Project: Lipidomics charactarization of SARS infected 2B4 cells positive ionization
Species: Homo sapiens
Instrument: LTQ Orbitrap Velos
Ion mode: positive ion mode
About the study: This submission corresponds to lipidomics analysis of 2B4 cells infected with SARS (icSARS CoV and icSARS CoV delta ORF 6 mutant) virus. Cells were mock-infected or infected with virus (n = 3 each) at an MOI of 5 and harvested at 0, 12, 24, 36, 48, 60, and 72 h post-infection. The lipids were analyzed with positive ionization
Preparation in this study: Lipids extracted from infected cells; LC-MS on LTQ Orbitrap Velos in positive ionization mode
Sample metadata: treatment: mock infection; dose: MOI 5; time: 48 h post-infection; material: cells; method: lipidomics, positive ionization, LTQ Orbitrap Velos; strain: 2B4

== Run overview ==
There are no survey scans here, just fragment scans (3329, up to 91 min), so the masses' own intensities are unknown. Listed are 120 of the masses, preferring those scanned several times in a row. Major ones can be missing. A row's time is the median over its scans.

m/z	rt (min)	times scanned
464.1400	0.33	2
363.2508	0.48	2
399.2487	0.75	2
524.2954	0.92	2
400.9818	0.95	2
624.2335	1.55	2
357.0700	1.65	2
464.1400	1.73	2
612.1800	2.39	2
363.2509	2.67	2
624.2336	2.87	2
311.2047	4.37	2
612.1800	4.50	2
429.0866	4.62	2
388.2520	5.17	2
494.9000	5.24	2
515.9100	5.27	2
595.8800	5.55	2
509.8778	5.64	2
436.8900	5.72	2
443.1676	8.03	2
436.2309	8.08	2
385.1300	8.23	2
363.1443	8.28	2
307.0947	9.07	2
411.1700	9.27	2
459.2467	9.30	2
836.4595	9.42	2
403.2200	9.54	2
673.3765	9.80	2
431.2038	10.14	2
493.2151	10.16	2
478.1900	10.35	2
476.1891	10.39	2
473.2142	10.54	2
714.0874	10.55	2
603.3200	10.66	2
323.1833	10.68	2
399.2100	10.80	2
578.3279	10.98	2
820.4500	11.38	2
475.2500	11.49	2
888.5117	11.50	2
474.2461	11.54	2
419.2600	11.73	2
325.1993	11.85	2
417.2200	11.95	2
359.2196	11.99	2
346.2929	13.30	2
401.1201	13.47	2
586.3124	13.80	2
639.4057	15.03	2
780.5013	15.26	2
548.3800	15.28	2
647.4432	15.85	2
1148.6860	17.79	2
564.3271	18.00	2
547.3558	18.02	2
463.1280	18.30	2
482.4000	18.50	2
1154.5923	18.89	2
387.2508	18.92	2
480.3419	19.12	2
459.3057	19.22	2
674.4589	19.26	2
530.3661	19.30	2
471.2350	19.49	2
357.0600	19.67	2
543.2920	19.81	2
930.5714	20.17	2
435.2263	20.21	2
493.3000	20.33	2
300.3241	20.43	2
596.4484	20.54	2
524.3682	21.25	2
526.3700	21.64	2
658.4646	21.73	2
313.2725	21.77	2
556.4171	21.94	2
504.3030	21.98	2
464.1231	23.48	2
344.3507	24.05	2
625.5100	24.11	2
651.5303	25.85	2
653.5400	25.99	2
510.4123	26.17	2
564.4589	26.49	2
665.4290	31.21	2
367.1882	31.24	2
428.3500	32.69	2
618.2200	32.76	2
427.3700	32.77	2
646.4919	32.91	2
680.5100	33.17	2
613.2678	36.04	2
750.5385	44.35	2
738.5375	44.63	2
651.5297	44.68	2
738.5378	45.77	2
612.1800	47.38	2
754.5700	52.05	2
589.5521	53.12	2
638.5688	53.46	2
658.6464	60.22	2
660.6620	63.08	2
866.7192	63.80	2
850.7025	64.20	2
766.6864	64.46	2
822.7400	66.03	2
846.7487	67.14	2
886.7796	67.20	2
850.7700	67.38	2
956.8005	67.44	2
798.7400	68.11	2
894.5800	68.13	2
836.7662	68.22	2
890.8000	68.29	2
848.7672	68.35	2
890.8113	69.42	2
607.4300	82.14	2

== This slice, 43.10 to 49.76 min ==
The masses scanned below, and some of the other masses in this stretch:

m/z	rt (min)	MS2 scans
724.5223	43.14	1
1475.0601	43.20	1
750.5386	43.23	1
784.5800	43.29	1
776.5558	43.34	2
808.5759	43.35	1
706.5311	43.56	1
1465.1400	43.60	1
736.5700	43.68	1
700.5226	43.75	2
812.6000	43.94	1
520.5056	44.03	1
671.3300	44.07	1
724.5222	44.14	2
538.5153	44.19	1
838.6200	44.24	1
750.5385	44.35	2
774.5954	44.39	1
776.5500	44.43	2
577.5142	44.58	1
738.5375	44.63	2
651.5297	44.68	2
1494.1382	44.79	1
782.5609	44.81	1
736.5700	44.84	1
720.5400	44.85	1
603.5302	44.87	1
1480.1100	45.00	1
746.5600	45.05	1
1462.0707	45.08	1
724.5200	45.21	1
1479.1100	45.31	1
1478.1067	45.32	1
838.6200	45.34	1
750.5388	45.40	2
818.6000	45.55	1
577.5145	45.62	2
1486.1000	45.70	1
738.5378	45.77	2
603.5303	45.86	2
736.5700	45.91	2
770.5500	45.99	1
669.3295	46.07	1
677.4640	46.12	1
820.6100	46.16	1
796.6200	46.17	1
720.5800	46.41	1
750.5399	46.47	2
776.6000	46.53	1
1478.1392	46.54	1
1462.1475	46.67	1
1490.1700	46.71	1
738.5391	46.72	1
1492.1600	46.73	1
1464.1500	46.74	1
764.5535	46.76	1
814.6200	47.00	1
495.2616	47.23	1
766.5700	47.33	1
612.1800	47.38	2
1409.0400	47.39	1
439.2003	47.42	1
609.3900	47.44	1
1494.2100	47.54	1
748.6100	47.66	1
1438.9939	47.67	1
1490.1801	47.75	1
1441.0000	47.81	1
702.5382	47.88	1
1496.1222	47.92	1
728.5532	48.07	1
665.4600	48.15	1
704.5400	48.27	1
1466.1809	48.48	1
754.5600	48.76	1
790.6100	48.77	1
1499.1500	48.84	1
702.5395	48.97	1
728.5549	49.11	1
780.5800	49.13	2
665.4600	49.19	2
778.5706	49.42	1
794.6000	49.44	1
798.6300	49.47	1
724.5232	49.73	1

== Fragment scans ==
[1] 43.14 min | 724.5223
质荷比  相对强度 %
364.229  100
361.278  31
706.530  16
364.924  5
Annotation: Tentative composition C41H75NO7P+. Confidence 0.74. Likely class: Glycerophospholipids.

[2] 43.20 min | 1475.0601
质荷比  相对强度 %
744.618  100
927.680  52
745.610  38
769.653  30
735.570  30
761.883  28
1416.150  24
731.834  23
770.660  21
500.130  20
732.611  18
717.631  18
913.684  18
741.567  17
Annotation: Tentative composition C81H154NO17P2+. Some main peaks are unassigned, so the spectrum may be mixed.

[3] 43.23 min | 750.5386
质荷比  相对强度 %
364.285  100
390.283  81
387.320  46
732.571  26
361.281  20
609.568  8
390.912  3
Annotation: Tentative composition C43H77NO7P+. This scan alone may not settle the call.

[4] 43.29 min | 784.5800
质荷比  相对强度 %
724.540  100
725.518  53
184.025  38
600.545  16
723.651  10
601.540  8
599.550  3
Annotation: Tentative composition C44H83NO8P+.

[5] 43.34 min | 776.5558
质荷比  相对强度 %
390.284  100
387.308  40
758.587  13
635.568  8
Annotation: Ion formula C45H79NO7P+; adduct and structure open. This scan alone may not settle the call.

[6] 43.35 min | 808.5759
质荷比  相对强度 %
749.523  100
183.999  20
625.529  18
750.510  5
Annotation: Tentative composition C44H84NNaO8P+. This scan alone may not settle the call. Some main peaks are unassigned, so the spectrum may be mixed.

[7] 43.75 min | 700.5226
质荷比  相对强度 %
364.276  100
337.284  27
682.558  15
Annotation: Ion formula C39H75NO7P+; adduct and structure open. Confidence 0.97. Likely class: Glycerophospholipids. This scan alone may not settle the call.
Assigned peaks:
337.284 C18H42O3P+

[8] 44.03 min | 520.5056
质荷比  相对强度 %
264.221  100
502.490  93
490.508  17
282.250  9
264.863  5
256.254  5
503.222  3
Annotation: Ion formula C34H66NO2+; adduct and structure open. This scan alone may not settle the call.

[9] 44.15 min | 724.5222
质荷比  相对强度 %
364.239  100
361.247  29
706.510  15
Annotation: Tentative composition C41H75NO7P+. This scan alone may not settle the call. Confidence 0.74.
Assigned peaks:
706.510 C41H73NO6P+
361.247 C19H38O4P+

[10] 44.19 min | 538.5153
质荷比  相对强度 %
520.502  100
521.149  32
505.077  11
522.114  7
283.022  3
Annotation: Tentative composition C34H68NO3+. This scan alone may not settle the call.

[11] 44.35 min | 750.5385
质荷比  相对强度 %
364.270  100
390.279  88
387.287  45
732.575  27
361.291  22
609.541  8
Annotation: Ion formula C43H77NO7P+; adduct and structure open. This scan alone may not settle the call.

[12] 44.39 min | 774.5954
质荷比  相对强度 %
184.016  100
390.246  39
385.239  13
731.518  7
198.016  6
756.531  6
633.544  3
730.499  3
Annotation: Tentative composition C43H85NO8P+. This scan alone may not settle the call.

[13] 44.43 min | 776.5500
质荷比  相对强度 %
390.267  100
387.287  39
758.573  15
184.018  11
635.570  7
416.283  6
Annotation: Tentative composition C45H79NO7P+. This scan alone may not settle the call. Confidence 0.61.
Assigned peaks:
635.570 C44H75O2+
387.287 C25H39O3+

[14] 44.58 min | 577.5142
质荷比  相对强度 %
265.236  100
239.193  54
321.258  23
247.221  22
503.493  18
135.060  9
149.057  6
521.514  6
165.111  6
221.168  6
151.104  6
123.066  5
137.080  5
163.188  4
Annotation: Tentative composition C37H69O4+. This scan alone may not settle the call.

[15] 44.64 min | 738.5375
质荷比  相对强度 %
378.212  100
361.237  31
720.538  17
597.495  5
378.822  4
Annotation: Ion formula C42H77NO7P+; adduct and structure open. This scan alone may not settle the call.

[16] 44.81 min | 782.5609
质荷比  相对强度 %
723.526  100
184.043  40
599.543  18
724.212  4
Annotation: A weak lead: PC 34:1, C42H82NO8P, [M+Na]+. This scan alone may not settle the call. Confidence 0.61.

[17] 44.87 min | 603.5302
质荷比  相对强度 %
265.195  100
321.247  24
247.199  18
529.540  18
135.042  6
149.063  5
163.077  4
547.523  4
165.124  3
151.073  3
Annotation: Ion formula C39H71O4+; adduct and structure open. This scan alone may not settle the call.

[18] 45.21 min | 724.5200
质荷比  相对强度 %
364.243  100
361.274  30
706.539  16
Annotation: Tentative composition C41H75NO7P+.

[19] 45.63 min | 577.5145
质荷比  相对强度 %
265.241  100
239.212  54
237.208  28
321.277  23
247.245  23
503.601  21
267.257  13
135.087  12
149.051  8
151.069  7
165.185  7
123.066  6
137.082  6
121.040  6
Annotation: Ion formula C37H69O4+; adduct and structure open. This scan alone may not settle the call.

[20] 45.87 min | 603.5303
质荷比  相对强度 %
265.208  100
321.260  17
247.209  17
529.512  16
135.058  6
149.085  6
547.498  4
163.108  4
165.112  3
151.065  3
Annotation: Ion formula C39H71O4+; adduct and structure open. This scan alone may not settle the call.

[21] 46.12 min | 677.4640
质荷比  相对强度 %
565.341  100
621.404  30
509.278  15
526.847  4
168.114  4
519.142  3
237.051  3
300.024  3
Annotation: Tentative composition C43H66O4P+. Confidence 0.52.
Assigned peaks:
621.404 C39H58O4P+
565.341 C35H50O4P+
509.278 C31H42O4P+

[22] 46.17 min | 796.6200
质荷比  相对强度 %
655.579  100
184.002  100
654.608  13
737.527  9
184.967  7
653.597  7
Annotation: A weak lead: PC 38:2, C46H88NO8P, [M+H-H2O]+. This scan alone may not settle the call. Confidence 0.60.
Assigned peaks:
653.597 C41H82O3P+

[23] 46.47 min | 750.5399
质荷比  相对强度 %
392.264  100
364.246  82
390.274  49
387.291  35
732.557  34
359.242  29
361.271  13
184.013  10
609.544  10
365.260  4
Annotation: Tentative composition C43H77NO7P+. Confidence 0.77. Likely class: Glycerophospholipids.
Assigned peaks:
390.274 C20H41NO4P+
387.291 C28H37N+•
364.246 C21H34NO4+
361.271 C23H37O3+

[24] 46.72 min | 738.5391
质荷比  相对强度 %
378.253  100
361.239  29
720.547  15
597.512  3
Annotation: Ion formula C42H77NO7P+; adduct and structure open. Confidence 0.91. Likely class: Glycerophospholipids. This scan alone may not settle the call.
Assigned peaks:
361.239 C25H31NO+•

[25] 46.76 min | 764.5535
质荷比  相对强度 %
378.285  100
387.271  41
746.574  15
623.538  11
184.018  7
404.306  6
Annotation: Tentative composition C44H79NO7P+. This scan alone may not settle the call.

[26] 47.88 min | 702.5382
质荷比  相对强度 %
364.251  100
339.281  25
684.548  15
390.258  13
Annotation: Ion formula C39H77NO7P+; adduct and structure open. Confidence 0.99. Likely class: Glycerophospholipids.

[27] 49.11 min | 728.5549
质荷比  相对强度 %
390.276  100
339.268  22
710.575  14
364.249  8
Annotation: Likely the lipid PE O-36:3 (C41H78NO7P, [M+H]+). Confidence 0.72.

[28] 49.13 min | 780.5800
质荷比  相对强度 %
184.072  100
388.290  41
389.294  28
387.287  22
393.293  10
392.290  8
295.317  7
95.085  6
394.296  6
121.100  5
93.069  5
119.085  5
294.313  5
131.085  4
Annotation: Small ions: 121.100 C9H13+, 119.085 C9H11+, 95.085 C7H11+, 93.069 C7H9+. Formula: undetermined. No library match.

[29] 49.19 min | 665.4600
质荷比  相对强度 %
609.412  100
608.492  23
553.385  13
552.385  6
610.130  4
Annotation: Candidate ion formulas, none certain: C38H65O9+, score 0.16. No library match.

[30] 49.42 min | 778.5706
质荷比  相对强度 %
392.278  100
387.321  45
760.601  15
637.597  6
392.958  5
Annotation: Tentative composition C45H81NO7P+. Confidence 0.82. Likely class: Glycerophospholipids. This scan alone may not settle the call.
Assigned peaks:
392.278 C23H38NO4+

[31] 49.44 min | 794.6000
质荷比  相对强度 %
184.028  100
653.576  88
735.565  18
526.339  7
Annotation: Tentative composition C46H85NO7P+. This scan alone may not settle the call. Confidence 0.66.
Assigned peaks:
735.565 C44H80O6P+
184.028 C8H9O3P+•

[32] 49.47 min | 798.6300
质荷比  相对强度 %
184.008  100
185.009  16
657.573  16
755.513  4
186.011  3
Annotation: Tentative composition C46H89NO7P+. This scan alone may not settle the call.

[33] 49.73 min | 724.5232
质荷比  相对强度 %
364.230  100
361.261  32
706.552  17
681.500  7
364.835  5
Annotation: Tentative composition C41H75NO7P+. Confidence 0.82. Likely class: Glycerophospholipids. This scan alone may not settle the call.
Assigned peaks:
361.261 C22H35NO3+•

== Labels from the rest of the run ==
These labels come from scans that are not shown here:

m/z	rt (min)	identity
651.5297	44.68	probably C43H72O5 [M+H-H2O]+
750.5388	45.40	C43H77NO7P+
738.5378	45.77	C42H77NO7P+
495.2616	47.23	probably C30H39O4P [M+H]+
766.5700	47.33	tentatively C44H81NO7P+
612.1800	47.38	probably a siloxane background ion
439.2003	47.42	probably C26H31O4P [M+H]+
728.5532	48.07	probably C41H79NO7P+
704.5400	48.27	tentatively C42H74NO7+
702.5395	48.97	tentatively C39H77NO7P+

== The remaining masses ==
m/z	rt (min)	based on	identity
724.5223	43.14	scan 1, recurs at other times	tentatively C41H75NO7P+ (perhaps background, or a peak's tail)
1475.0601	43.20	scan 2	tentatively C81H154NO17P2+ (the spectrum may be mixed)
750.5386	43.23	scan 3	tentatively C43H77NO7P+
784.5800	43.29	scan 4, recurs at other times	tentatively C44H83NO8P+ (perhaps background, or a peak's tail)
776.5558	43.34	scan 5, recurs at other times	probably C45H79NO7P+ (perhaps background, or a peak's tail)
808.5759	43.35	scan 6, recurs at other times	tentatively C44H84NNaO8P+ (the spectrum may be mixed) (perhaps background, or a peak's tail)
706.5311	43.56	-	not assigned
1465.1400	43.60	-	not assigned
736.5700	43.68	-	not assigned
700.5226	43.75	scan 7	probably C39H75NO7P+
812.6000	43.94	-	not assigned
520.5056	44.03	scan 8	probably C34H66NO2+
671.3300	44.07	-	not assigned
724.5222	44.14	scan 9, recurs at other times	tentatively C41H75NO7P+ (perhaps background, or a peak's tail)
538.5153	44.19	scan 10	tentatively C34H68NO3+
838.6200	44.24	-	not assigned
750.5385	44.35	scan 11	probably C43H77NO7P+
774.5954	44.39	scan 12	tentatively C43H85NO8P+
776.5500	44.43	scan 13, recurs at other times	tentatively C45H79NO7P+ (perhaps background, or a peak's tail)
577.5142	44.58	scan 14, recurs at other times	tentatively C37H69O4+ (perhaps background, or a peak's tail)
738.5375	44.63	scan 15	probably C42H77NO7P+
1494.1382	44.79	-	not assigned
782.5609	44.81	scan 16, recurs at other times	tentatively PC 34:1, C42H82NO8P [M+Na]+ (perhaps background, or a peak's tail)
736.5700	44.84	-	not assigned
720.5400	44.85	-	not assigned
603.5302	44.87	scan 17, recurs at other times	probably C39H71O4+ (perhaps background, or a peak's tail)
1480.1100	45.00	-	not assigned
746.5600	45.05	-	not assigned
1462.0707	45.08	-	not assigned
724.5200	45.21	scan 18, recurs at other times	tentatively C41H75NO7P+ (perhaps background, or a peak's tail)
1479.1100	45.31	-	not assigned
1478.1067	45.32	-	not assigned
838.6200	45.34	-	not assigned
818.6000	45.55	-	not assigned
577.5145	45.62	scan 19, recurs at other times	probably C37H69O4+ (perhaps background, or a peak's tail)
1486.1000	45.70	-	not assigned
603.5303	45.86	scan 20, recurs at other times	probably C39H71O4+ (perhaps background, or a peak's tail)
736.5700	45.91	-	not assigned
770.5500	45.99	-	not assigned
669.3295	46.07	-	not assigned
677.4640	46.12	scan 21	tentatively C43H66O4P+
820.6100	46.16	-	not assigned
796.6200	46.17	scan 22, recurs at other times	tentatively PC 38:2, C46H88NO8P [M+H-H2O]+ (perhaps background, or a peak's tail)
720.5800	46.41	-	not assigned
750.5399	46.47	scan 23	tentatively C43H77NO7P+
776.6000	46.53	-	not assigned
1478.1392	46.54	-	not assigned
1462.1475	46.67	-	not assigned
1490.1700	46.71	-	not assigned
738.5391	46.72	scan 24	probably C42H77NO7P+
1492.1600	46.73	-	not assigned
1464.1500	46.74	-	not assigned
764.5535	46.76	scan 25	tentatively C44H79NO7P+
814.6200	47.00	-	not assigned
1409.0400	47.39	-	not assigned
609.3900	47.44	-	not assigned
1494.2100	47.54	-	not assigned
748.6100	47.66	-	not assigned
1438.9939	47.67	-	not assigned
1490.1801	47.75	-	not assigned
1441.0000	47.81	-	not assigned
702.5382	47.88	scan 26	C39H77NO7P+
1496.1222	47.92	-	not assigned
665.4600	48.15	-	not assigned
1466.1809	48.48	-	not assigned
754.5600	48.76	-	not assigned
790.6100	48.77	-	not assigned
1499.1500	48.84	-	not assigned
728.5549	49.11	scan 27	likely PE O-36:3, C41H78NO7P [M+H]+
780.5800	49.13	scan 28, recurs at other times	not assigned (perhaps background, or a peak's tail)
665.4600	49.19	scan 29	not assigned
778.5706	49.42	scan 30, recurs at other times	tentatively C45H81NO7P+ (perhaps background, or a peak's tail)
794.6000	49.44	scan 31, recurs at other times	tentatively C46H85NO7P+ (perhaps background, or a peak's tail)
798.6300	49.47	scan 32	tentatively C46H89NO7P+
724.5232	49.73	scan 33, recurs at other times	tentatively C41H75NO7P+ (perhaps background, or a peak's tail)